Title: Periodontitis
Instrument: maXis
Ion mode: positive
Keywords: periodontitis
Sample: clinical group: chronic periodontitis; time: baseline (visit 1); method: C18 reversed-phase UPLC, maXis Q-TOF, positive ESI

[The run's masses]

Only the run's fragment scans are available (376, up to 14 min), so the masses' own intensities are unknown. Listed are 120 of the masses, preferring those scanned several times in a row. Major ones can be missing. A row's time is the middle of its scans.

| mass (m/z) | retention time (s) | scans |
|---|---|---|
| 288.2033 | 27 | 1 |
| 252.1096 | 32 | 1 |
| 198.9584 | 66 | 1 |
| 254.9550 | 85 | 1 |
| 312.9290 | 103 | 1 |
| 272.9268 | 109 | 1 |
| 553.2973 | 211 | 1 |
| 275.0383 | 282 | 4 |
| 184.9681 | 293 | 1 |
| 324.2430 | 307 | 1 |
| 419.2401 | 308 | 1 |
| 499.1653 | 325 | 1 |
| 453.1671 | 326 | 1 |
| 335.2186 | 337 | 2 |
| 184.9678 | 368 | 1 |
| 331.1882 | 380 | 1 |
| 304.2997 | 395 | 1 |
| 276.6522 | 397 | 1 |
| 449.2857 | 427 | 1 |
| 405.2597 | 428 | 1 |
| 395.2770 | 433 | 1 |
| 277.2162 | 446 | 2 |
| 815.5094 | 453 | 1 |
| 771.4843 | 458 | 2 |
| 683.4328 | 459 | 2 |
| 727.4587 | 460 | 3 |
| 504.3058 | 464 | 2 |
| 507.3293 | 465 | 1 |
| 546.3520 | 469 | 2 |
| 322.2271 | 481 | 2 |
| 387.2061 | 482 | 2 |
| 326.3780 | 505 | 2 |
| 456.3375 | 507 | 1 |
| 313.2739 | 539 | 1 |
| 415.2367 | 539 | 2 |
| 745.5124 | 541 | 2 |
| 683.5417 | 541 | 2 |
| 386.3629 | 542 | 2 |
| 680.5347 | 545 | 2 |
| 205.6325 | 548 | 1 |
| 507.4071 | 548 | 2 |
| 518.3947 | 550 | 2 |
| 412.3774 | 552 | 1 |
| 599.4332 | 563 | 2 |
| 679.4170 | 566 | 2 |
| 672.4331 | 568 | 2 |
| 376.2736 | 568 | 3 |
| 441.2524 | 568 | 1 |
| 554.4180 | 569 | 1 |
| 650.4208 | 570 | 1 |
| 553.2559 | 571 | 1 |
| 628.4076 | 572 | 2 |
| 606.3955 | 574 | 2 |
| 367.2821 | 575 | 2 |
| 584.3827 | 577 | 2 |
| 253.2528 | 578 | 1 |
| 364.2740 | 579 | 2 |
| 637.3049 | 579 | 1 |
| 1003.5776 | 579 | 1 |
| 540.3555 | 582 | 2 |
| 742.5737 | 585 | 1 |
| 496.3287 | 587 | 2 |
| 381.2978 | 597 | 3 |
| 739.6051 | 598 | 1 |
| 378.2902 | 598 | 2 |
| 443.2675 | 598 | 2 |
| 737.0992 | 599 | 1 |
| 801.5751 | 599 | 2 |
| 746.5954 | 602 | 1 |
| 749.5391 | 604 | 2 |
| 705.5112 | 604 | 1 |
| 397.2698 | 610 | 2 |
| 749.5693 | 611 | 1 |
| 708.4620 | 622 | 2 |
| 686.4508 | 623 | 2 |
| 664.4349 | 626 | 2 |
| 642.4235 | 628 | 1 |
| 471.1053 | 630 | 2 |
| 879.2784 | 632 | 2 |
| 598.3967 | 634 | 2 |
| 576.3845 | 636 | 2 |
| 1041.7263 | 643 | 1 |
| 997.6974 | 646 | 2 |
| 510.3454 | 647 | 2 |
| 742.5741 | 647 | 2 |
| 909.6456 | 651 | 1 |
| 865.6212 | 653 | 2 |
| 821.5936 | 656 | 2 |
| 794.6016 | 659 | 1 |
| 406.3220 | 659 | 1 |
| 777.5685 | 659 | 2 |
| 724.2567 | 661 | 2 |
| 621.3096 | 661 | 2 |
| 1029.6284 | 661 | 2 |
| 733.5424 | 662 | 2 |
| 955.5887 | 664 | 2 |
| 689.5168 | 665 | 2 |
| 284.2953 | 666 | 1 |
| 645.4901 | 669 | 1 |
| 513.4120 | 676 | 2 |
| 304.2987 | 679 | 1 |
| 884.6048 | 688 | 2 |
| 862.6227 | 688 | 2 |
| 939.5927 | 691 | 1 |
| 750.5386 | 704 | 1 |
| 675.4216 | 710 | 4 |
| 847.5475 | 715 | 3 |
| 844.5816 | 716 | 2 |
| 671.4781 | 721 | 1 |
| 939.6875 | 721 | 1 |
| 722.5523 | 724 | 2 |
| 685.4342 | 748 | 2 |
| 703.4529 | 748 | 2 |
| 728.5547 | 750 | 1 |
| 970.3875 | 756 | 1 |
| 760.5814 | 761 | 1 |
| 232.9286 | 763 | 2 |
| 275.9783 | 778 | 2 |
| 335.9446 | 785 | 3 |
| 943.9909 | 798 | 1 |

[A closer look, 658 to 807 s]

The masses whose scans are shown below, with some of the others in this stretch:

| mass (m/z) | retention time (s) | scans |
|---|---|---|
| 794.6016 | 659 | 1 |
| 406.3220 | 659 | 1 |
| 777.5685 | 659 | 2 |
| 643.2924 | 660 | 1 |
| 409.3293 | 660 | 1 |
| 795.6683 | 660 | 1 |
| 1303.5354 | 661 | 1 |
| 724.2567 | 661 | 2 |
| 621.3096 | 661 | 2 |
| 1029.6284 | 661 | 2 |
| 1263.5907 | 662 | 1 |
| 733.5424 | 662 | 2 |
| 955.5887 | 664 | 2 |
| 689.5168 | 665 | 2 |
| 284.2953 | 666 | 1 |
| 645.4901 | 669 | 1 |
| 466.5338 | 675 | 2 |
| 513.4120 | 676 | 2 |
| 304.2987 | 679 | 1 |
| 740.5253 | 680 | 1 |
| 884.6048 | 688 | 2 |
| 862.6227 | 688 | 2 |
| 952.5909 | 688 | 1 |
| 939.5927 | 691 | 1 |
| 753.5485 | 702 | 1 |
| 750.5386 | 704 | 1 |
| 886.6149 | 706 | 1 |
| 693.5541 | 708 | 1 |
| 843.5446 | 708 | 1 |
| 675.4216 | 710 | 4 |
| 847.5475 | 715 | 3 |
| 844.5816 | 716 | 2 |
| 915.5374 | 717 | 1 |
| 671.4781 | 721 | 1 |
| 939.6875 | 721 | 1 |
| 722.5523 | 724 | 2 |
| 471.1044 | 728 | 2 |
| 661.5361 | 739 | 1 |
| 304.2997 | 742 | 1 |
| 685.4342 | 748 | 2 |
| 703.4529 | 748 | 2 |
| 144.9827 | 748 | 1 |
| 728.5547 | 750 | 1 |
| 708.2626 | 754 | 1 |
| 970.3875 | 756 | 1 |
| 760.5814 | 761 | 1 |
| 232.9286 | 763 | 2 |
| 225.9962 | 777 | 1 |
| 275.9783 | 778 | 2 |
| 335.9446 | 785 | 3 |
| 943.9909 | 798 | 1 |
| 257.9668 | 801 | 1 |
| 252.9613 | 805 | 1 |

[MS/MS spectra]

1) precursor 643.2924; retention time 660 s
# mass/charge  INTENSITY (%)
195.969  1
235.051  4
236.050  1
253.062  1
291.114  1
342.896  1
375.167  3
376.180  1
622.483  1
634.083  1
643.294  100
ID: Likely formula C33H50O7P2 ([M+Na]+, ion C33H50NaO7P2+). Another ion of the same compound would help confirm this.

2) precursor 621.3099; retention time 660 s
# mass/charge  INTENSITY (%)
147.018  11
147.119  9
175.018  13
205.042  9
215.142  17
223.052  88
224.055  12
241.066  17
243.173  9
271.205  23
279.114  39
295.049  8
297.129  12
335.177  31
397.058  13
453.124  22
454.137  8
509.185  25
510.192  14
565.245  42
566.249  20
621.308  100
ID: Elutes with scan 1, and together they fit one molecule, C33H50O7P2, as [M+Na]+ there and [M+H]+ here. So this ion is probably C33H51O7P2+.
Assigned peaks:
147.119 C11H15+
215.142 C15H19O+
243.173 C17H23O+
271.205 C19H27O+
397.058 C17H19O7P2+
453.124 C21H27O7P2+
509.185 C25H35O7P2+
565.245 C29H43O7P2+
621.308 C33H51O7P2+ (precursor)
Structure candidates for C33H50O7P2 [M+H]+, most likely first:
0.45 CC(C)(C)c1ccc(OP2OCC3(CO2)COP(=O)(Oc2ccc(C(C)(C)C)cc2C(C)(C)C)OC3)c(C(C)(C)C)c1
0.55 none of these

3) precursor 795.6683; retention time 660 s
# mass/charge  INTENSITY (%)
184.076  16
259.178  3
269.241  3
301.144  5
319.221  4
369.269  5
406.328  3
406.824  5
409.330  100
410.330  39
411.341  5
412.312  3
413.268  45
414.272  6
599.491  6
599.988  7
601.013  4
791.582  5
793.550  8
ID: Best ion formula, uncertain: C46H92NaO8+.
Assigned peaks:
411.341 C23H48NaO4+

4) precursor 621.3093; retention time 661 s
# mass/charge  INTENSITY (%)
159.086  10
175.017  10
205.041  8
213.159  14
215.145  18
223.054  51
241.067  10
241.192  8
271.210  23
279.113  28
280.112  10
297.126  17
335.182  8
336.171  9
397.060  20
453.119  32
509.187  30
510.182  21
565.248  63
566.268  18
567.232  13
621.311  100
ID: Comes out with scan 1, and the two masses fit one molecule, C33H50O7P2, as [M+Na]+ there and [M+H]+ here. That would make the ion C33H51O7P2+.
Assigned peaks:
215.145 C15H19O+
397.060 C17H19O7P2+
453.119 C21H27O7P2+
509.187 C25H35O7P2+
565.248 C29H43O7P2+
621.311 C33H51O7P2+ (precursor)
Structure candidates for C33H50O7P2 [M+H]+, most likely first:
0.40 CC(C)(C)c1ccc(OP2OCC3(CO2)COP(=O)(Oc2ccc(C(C)(C)C)cc2C(C)(C)C)OC3)c(C(C)(C)C)c1
0.60 none of these

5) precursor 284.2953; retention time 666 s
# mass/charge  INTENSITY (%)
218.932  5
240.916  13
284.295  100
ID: Best ion formula, uncertain: C18H38NO+. This scan alone may not settle the call.

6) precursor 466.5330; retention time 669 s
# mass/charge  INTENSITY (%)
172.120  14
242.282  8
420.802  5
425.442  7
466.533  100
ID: Best ion formula, uncertain: C32H68N+. This scan alone may not settle the call.

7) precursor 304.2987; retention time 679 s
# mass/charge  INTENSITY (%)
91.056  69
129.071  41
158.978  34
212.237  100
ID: Composition C21H38N+; not identified further. Class: Benzene and substituted derivatives.
Assigned peaks:
91.056 C7H7+
212.237 C14H30N+

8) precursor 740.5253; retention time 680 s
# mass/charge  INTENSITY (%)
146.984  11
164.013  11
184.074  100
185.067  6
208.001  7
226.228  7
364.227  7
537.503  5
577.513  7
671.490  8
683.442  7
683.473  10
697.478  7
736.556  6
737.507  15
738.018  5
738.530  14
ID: Likely formula C41H74NO8P ([M+H]+, ion C41H75NO8P+).
Assigned peaks:
146.984 C4H4O4P+
184.074 C5H15NO4P+
208.001 C5H7NO6P+
537.503 C38H65O+
683.473 C38H68O8P+
697.478 C39H70O8P+

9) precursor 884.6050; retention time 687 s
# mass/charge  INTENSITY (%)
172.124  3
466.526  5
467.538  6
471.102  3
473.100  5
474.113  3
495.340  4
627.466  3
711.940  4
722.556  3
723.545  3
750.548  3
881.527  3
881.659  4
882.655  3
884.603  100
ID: Best ion formula, uncertain: C46H87NNaO13+. This scan alone may not settle the call.

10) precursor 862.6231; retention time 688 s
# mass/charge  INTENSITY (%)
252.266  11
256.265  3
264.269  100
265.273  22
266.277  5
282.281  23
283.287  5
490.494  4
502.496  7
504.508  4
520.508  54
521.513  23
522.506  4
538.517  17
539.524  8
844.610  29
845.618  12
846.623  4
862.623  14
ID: C46H87NO13, seen as [M+H]+: Hex2Cer 18:1;O2/16:0. Compound class: dihexosylceramide.
Assigned peaks:
252.266 C17H34N+
256.265 C16H34NO+
264.269 C18H34N+
282.281 C18H36NO+
502.496 C34H64NO+
520.508 C34H66NO2+
538.517 C34H68NO3+
862.623 C46H88NO13+ (precursor)

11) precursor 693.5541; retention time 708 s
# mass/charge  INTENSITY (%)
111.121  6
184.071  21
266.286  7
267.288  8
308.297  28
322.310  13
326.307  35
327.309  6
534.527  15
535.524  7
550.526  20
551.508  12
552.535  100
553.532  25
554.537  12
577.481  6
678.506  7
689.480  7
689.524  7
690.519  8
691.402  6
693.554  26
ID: Composition C37H78N2O7P+; not identified further. Class: Organic phosphoric acids and derivatives. This scan alone may not settle the call.
Assigned peaks:
266.286 C18H36N+
308.297 C20H38NO+
322.310 C21H40NO+
326.307 C20H40NO2+
534.527 C35H68NO2+
535.524 C34H67N2O2+
552.535 C35H70NO3+
553.532 C34H69N2O3+
693.554 C37H78N2O7P+ (precursor)

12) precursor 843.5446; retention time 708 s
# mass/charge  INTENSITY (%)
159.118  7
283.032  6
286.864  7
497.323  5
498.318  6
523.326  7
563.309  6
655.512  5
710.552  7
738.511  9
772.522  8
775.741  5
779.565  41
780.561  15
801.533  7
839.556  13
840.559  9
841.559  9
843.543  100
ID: Neutral losses: C2H2O to 801.533. No formula scored well. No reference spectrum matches.

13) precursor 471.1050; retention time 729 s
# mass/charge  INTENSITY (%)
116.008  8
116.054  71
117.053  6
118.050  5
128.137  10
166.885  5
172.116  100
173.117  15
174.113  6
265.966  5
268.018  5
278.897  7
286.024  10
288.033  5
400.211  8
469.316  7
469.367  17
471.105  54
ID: Ranked ion formulas (unconfirmed): C19H23N2O10S+, score 0.12. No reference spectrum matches.

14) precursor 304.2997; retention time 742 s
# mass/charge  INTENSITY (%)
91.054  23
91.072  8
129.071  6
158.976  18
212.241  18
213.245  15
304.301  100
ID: Composition C21H38N+; not identified further. This scan alone may not settle the call.

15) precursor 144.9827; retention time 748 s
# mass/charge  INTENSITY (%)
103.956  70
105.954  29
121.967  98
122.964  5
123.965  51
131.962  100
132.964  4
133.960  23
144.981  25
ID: Likely inorganic or metal-containing ion.

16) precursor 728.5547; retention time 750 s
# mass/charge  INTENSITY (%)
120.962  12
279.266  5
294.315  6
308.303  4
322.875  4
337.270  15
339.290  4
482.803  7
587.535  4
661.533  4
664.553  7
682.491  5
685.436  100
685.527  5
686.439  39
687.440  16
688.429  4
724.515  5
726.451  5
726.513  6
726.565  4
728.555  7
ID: Best ion formula, uncertain: C41H79NO7P+. Some main peaks are unassigned, so the spectrum may be mixed.

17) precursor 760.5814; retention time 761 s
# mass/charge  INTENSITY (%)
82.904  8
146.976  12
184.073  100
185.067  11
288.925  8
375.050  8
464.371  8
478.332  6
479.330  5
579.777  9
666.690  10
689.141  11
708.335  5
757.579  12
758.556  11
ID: [M+H]+ of PC 34:1, C42H82NO8P (rule-based lipid annotation).
Assigned peaks:
184.073 C5H15NO4P+
478.332 C24H49NO6P+

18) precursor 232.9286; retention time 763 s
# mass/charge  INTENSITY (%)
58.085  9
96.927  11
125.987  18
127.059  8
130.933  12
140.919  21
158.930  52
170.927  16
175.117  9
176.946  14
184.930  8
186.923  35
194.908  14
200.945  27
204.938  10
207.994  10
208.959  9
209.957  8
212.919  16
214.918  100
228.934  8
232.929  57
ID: Likely inorganic or metal-containing ion. This scan alone may not settle the call.

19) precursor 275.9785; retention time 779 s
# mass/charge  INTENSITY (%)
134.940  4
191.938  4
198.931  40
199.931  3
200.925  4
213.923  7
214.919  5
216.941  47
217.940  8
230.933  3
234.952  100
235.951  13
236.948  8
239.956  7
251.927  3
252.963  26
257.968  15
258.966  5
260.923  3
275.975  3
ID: Likely inorganic or metal-containing ion.

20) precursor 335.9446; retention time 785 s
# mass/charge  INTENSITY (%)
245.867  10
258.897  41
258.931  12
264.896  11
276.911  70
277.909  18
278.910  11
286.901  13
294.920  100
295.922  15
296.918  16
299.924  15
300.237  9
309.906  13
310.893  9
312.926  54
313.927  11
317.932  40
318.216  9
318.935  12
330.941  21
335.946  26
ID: Likely inorganic or metal-containing ion.

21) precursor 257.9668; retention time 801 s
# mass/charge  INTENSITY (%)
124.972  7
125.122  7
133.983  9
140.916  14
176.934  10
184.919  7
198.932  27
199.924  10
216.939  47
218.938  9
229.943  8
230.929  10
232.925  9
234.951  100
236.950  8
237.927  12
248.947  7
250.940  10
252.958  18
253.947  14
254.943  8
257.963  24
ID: Likely inorganic or metal-containing ion.

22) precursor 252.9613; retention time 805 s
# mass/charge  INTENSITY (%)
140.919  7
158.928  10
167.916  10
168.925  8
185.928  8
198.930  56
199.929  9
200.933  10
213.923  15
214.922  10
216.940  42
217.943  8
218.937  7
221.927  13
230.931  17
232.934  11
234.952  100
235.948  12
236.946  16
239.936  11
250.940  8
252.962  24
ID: Likely inorganic or metal-containing ion. This scan alone may not settle the call.

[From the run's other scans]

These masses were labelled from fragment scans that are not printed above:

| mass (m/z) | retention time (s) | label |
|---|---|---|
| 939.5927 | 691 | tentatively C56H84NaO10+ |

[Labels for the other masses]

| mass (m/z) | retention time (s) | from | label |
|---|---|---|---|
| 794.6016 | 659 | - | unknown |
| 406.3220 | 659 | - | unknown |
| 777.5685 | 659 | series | likely a PEG-type polymer or detergent, one of a series 44.026 Da apart in neutral mass |
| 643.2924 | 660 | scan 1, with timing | probably [M+Na]+ of the molecule that gives 621.3096 (C33H50O7P2) |
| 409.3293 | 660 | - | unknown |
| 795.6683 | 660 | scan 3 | tentatively C46H92NaO8+ |
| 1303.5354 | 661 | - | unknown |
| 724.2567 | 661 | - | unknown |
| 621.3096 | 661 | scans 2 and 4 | probably C33H50O7P2 [M+H]+ |
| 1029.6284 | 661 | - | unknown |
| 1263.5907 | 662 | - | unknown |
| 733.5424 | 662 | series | likely a PEG-type polymer or detergent, one of a series 44.026 Da apart in neutral mass |
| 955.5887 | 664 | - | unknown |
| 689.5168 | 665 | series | likely a PEG-type polymer or detergent, one of a series 44.026 Da apart in neutral mass |
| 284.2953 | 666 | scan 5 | tentatively C18H38NO+ |
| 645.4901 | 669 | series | likely a PEG-type polymer or detergent, one of a series 44.026 Da apart in neutral mass |
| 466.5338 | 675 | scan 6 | tentatively C32H68N+ |
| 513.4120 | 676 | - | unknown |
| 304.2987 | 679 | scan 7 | C21H38N+ |
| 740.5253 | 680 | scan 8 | probably C41H74NO8P [M+H]+ |
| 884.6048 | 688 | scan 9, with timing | probably [M+Na]+ of the molecule that gives 862.6227 (putatively Hex2Cer 18:1;O2/16:0) |
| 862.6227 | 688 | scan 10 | putatively Hex2Cer 18:1;O2/16:0, C46H87NO13 [M+H]+ |
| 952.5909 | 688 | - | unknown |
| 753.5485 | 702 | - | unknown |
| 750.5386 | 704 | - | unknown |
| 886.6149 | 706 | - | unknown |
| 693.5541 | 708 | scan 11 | probably C37H78N2O7P+ |
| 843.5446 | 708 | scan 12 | unknown |
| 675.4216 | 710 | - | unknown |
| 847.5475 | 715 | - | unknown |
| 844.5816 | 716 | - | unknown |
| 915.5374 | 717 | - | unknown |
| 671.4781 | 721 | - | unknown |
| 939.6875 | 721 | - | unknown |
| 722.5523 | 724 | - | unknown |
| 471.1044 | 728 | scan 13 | unknown |
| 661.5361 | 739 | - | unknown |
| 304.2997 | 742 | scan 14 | probably C21H38N+ |
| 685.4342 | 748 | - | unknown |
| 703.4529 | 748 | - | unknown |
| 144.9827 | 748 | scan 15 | probably an inorganic or metal-containing ion |
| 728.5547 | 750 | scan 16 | tentatively C41H79NO7P+ (the spectrum may be mixed) |
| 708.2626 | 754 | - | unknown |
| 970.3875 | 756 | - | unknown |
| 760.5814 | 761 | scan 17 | PC 34:1, C42H82NO8P [M+H]+ |
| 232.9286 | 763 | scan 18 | probably an inorganic or metal-containing ion |
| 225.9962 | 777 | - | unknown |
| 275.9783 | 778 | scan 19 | probably an inorganic or metal-containing ion |
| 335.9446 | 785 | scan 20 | probably an inorganic or metal-containing ion |
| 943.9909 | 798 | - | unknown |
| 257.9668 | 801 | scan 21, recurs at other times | probably an inorganic or metal-containing ion (perhaps background, or a peak's tail) |
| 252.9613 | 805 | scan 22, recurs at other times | probably an inorganic or metal-containing ion (perhaps background, or a peak's tail) |

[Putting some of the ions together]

- At 661 s, 2 masses probably come from one molecule, C33H50O7P2: 621.3096 [M+H]+ and 643.2924 [M+Na]+.
- At 688 s, 2 masses probably come from one molecule, putatively Hex2Cer 18:1;O2/16:0 (C46H87NO13): 862.6227 [M+H]+ and 884.6048 [M+Na]+.